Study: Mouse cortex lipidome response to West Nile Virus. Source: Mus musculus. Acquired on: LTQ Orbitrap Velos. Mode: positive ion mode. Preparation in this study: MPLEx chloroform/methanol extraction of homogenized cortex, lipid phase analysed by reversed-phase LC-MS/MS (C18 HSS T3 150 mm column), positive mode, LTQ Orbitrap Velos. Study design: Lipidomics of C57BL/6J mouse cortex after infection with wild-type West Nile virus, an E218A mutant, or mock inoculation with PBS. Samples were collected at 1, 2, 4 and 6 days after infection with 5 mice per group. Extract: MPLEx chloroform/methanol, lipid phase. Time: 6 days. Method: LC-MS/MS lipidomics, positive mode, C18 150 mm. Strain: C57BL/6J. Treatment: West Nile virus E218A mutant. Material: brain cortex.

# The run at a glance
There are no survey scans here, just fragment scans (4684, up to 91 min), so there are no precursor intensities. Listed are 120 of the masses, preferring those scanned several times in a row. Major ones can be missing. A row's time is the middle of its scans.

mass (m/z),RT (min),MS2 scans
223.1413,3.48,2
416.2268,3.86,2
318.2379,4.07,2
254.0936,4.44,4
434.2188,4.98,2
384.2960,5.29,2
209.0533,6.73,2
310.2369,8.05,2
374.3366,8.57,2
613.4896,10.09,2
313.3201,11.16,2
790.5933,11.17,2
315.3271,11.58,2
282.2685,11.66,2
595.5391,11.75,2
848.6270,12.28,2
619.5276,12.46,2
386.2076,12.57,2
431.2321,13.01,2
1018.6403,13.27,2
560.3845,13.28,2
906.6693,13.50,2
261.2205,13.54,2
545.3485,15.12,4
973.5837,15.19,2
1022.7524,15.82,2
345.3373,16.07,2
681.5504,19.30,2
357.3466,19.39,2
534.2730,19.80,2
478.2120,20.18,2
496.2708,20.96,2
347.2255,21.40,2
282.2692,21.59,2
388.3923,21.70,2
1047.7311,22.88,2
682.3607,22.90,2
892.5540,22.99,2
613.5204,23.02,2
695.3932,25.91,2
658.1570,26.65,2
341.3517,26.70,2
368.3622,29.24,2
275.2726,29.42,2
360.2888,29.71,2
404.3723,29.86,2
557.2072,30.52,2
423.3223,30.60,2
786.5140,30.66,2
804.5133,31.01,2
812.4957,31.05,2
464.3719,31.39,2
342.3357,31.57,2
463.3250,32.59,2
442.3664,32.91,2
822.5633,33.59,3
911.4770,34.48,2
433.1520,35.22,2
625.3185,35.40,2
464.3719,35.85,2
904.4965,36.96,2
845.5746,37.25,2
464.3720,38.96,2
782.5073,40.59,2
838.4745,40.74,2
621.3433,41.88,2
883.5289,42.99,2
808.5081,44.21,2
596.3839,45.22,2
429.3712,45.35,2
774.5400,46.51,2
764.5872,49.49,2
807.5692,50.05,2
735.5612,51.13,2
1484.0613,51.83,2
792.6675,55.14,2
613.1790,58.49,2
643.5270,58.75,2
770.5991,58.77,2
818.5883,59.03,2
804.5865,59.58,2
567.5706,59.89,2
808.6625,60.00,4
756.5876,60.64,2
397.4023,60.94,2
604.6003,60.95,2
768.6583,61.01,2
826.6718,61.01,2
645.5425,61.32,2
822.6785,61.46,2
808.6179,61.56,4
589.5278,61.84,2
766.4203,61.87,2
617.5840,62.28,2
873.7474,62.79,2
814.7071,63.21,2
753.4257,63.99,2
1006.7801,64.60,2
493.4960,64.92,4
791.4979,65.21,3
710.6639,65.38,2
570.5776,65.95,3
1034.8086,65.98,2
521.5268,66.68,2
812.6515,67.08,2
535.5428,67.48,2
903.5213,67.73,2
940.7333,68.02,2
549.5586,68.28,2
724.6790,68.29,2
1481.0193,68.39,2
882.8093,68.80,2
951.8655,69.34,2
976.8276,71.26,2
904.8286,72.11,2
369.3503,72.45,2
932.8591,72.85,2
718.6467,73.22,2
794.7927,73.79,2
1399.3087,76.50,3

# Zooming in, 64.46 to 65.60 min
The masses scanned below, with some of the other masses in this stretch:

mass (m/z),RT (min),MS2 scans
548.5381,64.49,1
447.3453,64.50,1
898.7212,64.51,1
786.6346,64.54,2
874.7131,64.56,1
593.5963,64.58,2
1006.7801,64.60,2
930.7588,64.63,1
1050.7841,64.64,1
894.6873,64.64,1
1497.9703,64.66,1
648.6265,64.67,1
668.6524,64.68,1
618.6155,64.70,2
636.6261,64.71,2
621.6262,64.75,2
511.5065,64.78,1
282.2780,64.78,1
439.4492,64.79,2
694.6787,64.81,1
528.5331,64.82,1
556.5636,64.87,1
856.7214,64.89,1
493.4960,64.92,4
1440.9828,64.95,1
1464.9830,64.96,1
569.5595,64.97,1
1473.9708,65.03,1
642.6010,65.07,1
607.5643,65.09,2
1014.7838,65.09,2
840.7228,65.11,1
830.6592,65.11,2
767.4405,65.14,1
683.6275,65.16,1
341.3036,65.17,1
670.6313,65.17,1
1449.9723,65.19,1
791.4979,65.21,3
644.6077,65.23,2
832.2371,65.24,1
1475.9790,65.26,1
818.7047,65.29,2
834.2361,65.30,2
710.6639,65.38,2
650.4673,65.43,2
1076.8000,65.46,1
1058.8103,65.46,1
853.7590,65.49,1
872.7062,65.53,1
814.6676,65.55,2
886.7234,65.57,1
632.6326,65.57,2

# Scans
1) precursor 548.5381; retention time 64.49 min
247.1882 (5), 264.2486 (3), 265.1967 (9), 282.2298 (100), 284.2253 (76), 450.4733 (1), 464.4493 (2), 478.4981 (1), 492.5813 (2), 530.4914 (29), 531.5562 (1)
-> Ion formula C36H70NO2+; adduct and structure open. This scan alone may not settle the call. Some main peaks are unassigned, so the spectrum may be mixed.

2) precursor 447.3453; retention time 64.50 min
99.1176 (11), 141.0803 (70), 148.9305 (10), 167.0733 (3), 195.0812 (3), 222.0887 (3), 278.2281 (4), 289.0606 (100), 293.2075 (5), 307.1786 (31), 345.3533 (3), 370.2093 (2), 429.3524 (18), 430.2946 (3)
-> Best ion formula, uncertain: C28H47O4+. This scan alone may not settle the call. Some main peaks are unassigned, so the spectrum may be mixed.

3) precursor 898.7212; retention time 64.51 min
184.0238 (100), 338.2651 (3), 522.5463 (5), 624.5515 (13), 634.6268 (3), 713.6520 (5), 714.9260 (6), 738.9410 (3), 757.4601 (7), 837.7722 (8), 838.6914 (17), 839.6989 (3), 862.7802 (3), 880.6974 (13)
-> Tentatively the lipid PC 44:2 (C52H100NO8P, [M+H]+). This scan alone may not settle the call.
Assigned peaks:
  184.0238 C7H6NO5+

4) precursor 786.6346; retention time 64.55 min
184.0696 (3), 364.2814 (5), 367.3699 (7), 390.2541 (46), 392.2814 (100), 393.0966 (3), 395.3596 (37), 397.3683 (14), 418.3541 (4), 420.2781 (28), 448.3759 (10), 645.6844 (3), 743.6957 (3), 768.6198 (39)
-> Best ion formula, uncertain: C45H89NO7P+.

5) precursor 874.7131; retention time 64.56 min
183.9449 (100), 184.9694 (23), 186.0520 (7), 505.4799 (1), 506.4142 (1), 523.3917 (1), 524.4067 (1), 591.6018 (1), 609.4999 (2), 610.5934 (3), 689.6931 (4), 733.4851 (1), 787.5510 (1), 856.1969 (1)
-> Best ion formula, uncertain: C50H99NO8P+. What was isolated is the M+2 isotope of that ion.

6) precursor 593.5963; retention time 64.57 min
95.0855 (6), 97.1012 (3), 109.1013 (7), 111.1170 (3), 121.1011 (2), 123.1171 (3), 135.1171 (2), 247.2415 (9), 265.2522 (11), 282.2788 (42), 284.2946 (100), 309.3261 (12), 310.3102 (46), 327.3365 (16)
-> Ion C38H77N2O2+, likely [M+H]+ of C38H76N2O2; structure open.
Structure candidates for C38H76N2O2 [M+H]+, most likely first:
  N-[1-(octadecanoylamino)ethyl]octadecanamide, CCCCCCCCCCCCCCCCCC(=O)NC(C)NC(=O)CCCCCCCCCCCCCCCCC: 0.38
  something else: 0.62
Assigned peaks:
  95.0855 C7H11+
  109.1013 C8H13+
  247.2415 C18H31+
  265.2522 C18H33O+
  282.2788 C18H36NO+
  284.2946 C18H38NO+
  309.3261 C20H41N2+
  310.3102 C20H40NO+
  327.3365 C20H43N2O+

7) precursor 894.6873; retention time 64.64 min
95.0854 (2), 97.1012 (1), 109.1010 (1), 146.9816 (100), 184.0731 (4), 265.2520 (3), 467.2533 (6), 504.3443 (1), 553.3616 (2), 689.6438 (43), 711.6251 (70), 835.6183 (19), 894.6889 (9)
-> Probably PC 42:1, C50H98NO8P, as [M+Na]+. This ion alone may not settle the call.
Assigned peaks:
  146.9816 C2H5NaO4P+
  835.6183 C47H89NaO8P+
  894.6889 C50H98NNaO8P+ precursor

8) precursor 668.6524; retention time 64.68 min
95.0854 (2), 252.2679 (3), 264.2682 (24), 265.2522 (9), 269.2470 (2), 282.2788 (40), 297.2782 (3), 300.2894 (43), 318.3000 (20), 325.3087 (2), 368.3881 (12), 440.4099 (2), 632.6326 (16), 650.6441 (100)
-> Tentatively the lipid Cer 42:0;O3 (C42H85NO4, [M+H]+).
Assigned peaks:
  264.2682 C18H34N+
  265.2522 C18H33O+
  282.2788 C18H36NO+
  300.2894 C18H38NO2+
  318.3000 C18H40NO3+
  368.3881 C24H50NO+
  632.6326 C42H82NO2+
  650.6441 C42H84NO3+

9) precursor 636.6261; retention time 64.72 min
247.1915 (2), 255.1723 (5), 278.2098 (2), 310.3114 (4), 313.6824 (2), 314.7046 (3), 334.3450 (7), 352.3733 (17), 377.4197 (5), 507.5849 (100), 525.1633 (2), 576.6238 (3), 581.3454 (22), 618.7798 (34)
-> Best ion formula, uncertain: C41H82NO3+.
Assigned peaks:
  310.3114 C20H40NO+
  334.3450 C23H44N+
  507.5849 C36H75+

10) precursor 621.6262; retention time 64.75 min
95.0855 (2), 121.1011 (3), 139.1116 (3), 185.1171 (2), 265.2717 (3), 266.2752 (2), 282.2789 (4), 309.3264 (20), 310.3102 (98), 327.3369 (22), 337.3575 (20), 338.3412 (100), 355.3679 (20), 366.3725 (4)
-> Ion C40H81N2O2+, likely [M+H]+ of C40H80N2O2; structure open.
Structure candidates for C40H80N2O2 [M+H]+, most likely first:
  CCCCCCCCCCCCCCCCCCCC(=O)NCCNC(=O)CCCCCCCCCCCCCCCCC (in silico): 0.21
  something else: 0.79
Assigned peaks:
  282.2789 C18H36NO+
  309.3264 C20H41N2+
  310.3102 C20H40NO+
  327.3369 C20H43N2O+
  337.3575 C22H45N2+
  338.3412 C22H44NO+
  355.3679 C22H47N2O+

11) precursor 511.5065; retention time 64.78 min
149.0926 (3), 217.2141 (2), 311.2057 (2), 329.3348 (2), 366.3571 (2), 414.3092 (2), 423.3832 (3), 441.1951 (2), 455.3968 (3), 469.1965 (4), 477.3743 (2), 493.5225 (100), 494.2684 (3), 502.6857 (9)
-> Best ion formula, uncertain: C33H67O3+. This scan alone may not settle the call. Some main peaks are unassigned, so the spectrum may be mixed.

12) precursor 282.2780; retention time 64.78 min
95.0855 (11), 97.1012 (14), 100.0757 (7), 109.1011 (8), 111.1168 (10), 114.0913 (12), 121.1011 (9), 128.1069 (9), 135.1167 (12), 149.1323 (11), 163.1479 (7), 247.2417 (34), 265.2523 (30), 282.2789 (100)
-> Tentatively the lipid FA 18:1 amide (C18H35NO, [M+H]+).
Assigned peaks:
  95.0855 C7H11+
  97.1012 C7H13+
  100.0757 C5H10NO+
  109.1011 C8H13+
  111.1168 C8H15+
  114.0913 C6H12NO+
  121.1011 C9H13+
  128.1069 C7H14NO+
  135.1167 C10H15+
  149.1323 C11H17+
  247.2417 C18H31+
  265.2523 C18H33O+
  282.2789 C18H36NO+ precursor

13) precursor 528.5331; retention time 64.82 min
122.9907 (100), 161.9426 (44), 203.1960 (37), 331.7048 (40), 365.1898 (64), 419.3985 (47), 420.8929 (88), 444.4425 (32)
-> Best ion formula, uncertain: C33H70NO3+. This scan alone may not settle the call.

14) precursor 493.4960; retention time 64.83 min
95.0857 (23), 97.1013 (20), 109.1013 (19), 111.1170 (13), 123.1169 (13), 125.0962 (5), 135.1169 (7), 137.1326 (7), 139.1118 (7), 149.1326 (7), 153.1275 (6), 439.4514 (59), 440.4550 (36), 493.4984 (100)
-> Best ion formula, uncertain: C33H65O2+. This ion alone may not settle the call.
Assigned peaks:
  95.0857 C7H11+
  97.1013 C7H13+
  109.1013 C8H13+
  111.1170 C8H15+
  123.1169 C9H15+
  125.0962 C8H13O+
  135.1169 C10H15+
  137.1326 C10H17+
  139.1118 C9H15O+
  149.1326 C11H17+
  153.1275 C10H17O+
  439.4514 C29H59O2+
  493.4984 C33H65O2+ precursor

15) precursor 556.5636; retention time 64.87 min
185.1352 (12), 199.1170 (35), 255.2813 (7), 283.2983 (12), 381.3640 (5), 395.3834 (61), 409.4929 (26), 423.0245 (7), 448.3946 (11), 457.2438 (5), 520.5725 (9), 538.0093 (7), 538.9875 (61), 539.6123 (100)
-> Best ion formula, uncertain: C35H74NO3+. Some main peaks are unassigned, so the spectrum may be mixed.

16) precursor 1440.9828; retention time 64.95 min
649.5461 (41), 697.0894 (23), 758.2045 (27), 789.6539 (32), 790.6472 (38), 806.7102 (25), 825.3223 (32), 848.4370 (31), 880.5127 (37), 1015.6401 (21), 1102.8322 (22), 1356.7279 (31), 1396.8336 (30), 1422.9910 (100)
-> Best ion formula, uncertain: C79H144NO17P2+. Some main peaks are unassigned, so the spectrum may be mixed.

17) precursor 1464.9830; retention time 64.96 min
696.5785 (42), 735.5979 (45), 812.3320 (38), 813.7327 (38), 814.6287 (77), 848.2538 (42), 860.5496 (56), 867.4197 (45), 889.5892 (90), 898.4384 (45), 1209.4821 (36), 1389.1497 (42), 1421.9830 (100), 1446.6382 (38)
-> Best ion formula, uncertain: C81H144NO17P2+. Some main peaks are unassigned, so the spectrum may be mixed.

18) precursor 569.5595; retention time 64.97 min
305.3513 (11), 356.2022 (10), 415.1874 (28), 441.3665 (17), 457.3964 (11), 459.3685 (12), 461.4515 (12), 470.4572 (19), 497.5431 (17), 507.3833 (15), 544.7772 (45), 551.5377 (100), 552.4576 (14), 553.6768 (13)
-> Best ion formula, uncertain: C35H73N2O3+. This ion alone may not settle the call.

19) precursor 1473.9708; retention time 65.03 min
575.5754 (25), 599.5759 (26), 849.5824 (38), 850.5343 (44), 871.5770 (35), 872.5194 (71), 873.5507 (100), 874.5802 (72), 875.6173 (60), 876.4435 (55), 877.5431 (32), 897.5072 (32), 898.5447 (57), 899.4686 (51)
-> Best ion formula, uncertain: C81H144NaO17P2+. This scan alone may not settle the call. Some main peaks are unassigned, so the spectrum may be mixed.

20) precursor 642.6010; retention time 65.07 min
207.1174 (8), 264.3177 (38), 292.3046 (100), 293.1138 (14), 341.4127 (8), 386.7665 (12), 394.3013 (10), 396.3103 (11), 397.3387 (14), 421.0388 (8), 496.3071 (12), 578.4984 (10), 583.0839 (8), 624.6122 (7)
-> Best ion formula, uncertain: C39H80NO5+.

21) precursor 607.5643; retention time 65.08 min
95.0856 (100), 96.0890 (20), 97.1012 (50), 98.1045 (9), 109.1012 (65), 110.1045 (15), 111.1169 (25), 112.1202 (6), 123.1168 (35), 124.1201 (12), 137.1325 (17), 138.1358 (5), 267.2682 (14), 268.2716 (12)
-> Ion formula C39H75O4+; adduct and structure open.
Assigned peaks:
  95.0856 C7H11+
  97.1012 C7H13+
  109.1012 C8H13+
  111.1169 C8H15+
  123.1168 C9H15+
  137.1325 C10H17+
  267.2682 C18H35O+

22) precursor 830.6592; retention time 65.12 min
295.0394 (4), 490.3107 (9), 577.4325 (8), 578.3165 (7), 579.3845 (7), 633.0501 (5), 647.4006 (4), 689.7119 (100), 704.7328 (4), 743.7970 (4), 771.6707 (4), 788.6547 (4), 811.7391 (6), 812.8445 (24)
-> Best ion formula, uncertain: C47H93NO8P+. Some main peaks are unassigned, so the spectrum may be mixed.

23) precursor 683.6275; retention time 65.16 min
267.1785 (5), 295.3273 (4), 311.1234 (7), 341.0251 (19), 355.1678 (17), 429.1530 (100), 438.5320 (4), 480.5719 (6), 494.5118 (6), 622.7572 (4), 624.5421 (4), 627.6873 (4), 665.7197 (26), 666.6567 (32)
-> Best ion formula, uncertain: C41H83N2O5+. This ion alone may not settle the call. Some main peaks are unassigned, so the spectrum may be mixed.

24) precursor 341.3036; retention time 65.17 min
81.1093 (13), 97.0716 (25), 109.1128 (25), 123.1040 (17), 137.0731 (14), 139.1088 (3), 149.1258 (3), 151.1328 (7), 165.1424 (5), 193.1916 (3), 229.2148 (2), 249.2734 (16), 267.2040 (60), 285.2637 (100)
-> Best ion formula, uncertain: C21H41O3+. This scan alone may not settle the call. Some main peaks are unassigned, so the spectrum may be mixed.

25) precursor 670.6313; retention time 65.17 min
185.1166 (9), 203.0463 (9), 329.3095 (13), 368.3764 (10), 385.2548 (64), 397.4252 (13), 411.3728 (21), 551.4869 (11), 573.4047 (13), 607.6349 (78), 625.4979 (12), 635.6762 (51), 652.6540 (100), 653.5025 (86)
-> Best ion formula, uncertain: C41H84NO5+. This scan alone may not settle the call.

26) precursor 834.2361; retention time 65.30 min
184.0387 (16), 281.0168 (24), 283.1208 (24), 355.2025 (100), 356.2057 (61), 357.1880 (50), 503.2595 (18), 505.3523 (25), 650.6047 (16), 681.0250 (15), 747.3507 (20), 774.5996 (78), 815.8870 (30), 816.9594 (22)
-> Likely siloxane background ion. This scan alone may not settle the call.

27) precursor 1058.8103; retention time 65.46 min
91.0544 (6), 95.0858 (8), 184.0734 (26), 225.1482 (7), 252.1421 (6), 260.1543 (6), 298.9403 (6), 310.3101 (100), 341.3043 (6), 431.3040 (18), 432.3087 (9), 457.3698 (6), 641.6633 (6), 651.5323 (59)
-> Ion C63H113NO9P+, likely [M+H]+ of C63H112NO9P; structure open.
Structure candidates for C63H112NO9P [M+H]+, most likely first:
  CCC=CCC=CCC=CCC=CCC=CCC=CCCC(=O)OC(COC(=O)CCCCCCCCCCCCCCCCC)COP(=O)(O)OCCNC(=O)CCCCCCCCCCCCCCCCC: 0.14
  CCC=CCC=CCC=CCC=CCC=CCC=CCCC(=O)OCC(COP(=O)(O)OCCNC(=O)CCCCCCCCCCCCCCCCC)OC(=O)CCCCCCCCCCCCCCCCC: 0.07
  CCC=CCC=CCC=CCC=CCC=CCC=CCCCCCCCCCCCCCCC(=O)OC(COC(=O)CCCCC)COP(=O)(O)OCCNC(=O)CCCCCCCCCCCCCCCCC: 0.04
  CCC=CCC=CCC=CCC=CCC=CCC=CCCCCCCCCCCCCCCC(=O)OCC(COP(=O)(O)OCCNC(=O)CCCCCCCCCCCCCCCCC)OC(=O)CCCCC: 0.04
  CCC=CCC=CCC=CCC=CCC=CCC=CCCCCCCCCCCCCC(=O)OCC(COP(=O)(O)OCCNC(=O)CCCCCCCCCCCCCCCCC)OC(=O)CCCCCCC: 0.04
  something else: 0.67
Assigned peaks:
  91.0544 C7H7+
  95.0858 C7H11+
  184.0734 C5H15NO4P+
  225.1482 C13H21O3+
  310.3101 C20H40NO+
  341.3043 C21H41O3+
  431.3040 C26H41NO4+•
  432.3087 C26H42NO4+

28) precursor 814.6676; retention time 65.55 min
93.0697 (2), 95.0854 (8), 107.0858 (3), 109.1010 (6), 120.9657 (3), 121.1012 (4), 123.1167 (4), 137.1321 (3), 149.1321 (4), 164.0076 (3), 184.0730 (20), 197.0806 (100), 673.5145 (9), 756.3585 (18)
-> Likely ubiquinol-9, COc1c(O)c(C)c(CC=C(C)CCC=C(C)CCC=C(C)CCC=C(C)CCC=C(C)CCC=C(C)CCC=C(C)CCC=C(C)CCC=C(C)C)c(O)c1OC (C54H84O4, [M+NH4]+).
Structure candidates for C54H84O4 [M+NH4]+, most likely first:
  ubiquinol-9, COc1c(O)c(C)c(CC=C(C)CCC=C(C)CCC=C(C)CCC=C(C)CCC=C(C)CCC=C(C)CCC=C(C)CCC=C(C)CCC=C(C)C)c(O)c1OC: 0.72
  something else: 0.28
Assigned peaks:
  95.0854 C7H11+
  109.1010 C8H13+
  123.1167 C9H15+ from *C=C(C)CCC=C(C)C
  197.0806 C10H13O4+ from *Cc1c(C)c(O)c(OC)c(OC)c1O

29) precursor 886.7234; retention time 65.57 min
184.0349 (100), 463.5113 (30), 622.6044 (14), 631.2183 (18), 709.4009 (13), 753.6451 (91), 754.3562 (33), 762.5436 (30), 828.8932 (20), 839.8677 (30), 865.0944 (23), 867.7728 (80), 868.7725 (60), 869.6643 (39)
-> Best ion formula, uncertain: C51H101NO8P+. This scan alone may not settle the call.

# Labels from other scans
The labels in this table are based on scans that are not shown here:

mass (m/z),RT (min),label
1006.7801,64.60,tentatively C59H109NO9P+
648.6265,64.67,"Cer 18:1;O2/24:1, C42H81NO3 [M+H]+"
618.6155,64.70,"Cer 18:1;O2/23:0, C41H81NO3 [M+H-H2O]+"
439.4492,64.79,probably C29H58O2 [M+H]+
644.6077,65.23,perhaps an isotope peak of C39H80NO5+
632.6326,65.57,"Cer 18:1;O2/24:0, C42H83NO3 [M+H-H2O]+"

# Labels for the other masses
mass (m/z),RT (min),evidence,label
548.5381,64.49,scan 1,probably C36H70NO2+ (the spectrum may be mixed)
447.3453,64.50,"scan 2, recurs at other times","tentatively C28H47O4+ (the spectrum may be mixed) (perhaps background, or a peak's tail)"
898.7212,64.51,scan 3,"tentatively PC 44:2, C52H100NO8P [M+H]+"
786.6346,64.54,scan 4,tentatively C45H89NO7P+
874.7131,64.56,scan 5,perhaps an isotope peak of C50H99NO8P+
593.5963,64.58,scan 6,probably C38H76N2O2 [M+H]+
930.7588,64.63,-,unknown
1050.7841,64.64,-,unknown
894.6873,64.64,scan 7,"likely PC 42:1, C50H98NO8P [M+Na]+"
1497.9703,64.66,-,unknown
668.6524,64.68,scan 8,"tentatively Cer 42:0;O3, C42H85NO4 [M+H]+"
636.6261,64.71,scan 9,tentatively C41H82NO3+
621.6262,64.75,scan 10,probably C40H80N2O2 [M+H]+
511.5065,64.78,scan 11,tentatively C33H67O3+ (the spectrum may be mixed)
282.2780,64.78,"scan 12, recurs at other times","tentatively FA 18:1 amide, C18H35NO [M+H]+, usually a lab contaminant (perhaps background, or a peak's tail)"
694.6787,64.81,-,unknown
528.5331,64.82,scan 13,tentatively C33H70NO3+
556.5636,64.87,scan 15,tentatively C35H74NO3+ (the spectrum may be mixed)
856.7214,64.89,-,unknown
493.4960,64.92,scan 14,tentatively C33H65O2+
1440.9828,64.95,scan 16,tentatively C79H144NO17P2+ (the spectrum may be mixed)
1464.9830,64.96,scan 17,tentatively C81H144NO17P2+ (the spectrum may be mixed)
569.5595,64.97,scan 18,tentatively C35H73N2O3+
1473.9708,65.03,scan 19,tentatively C81H144NaO17P2+ (the spectrum may be mixed)
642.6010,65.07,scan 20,tentatively C39H80NO5+
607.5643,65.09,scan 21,C39H75O4+
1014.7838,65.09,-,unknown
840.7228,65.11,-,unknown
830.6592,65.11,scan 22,tentatively C47H93NO8P+ (the spectrum may be mixed)
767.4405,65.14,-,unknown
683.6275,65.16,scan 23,tentatively C41H83N2O5+ (the spectrum may be mixed)
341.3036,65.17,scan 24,tentatively C21H41O3+ (the spectrum may be mixed)
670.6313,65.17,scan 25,tentatively C41H84NO5+
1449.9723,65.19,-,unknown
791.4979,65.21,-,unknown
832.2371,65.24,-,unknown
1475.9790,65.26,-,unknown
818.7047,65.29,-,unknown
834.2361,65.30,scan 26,probably a siloxane background ion
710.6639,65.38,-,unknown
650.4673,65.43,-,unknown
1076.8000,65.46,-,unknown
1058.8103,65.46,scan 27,probably C63H112NO9P [M+H]+
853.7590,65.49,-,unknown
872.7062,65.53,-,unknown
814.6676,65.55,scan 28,"likely ubiquinol-9, C54H84O4 [M+NH4]+"
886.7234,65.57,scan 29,tentatively C51H101NO8P+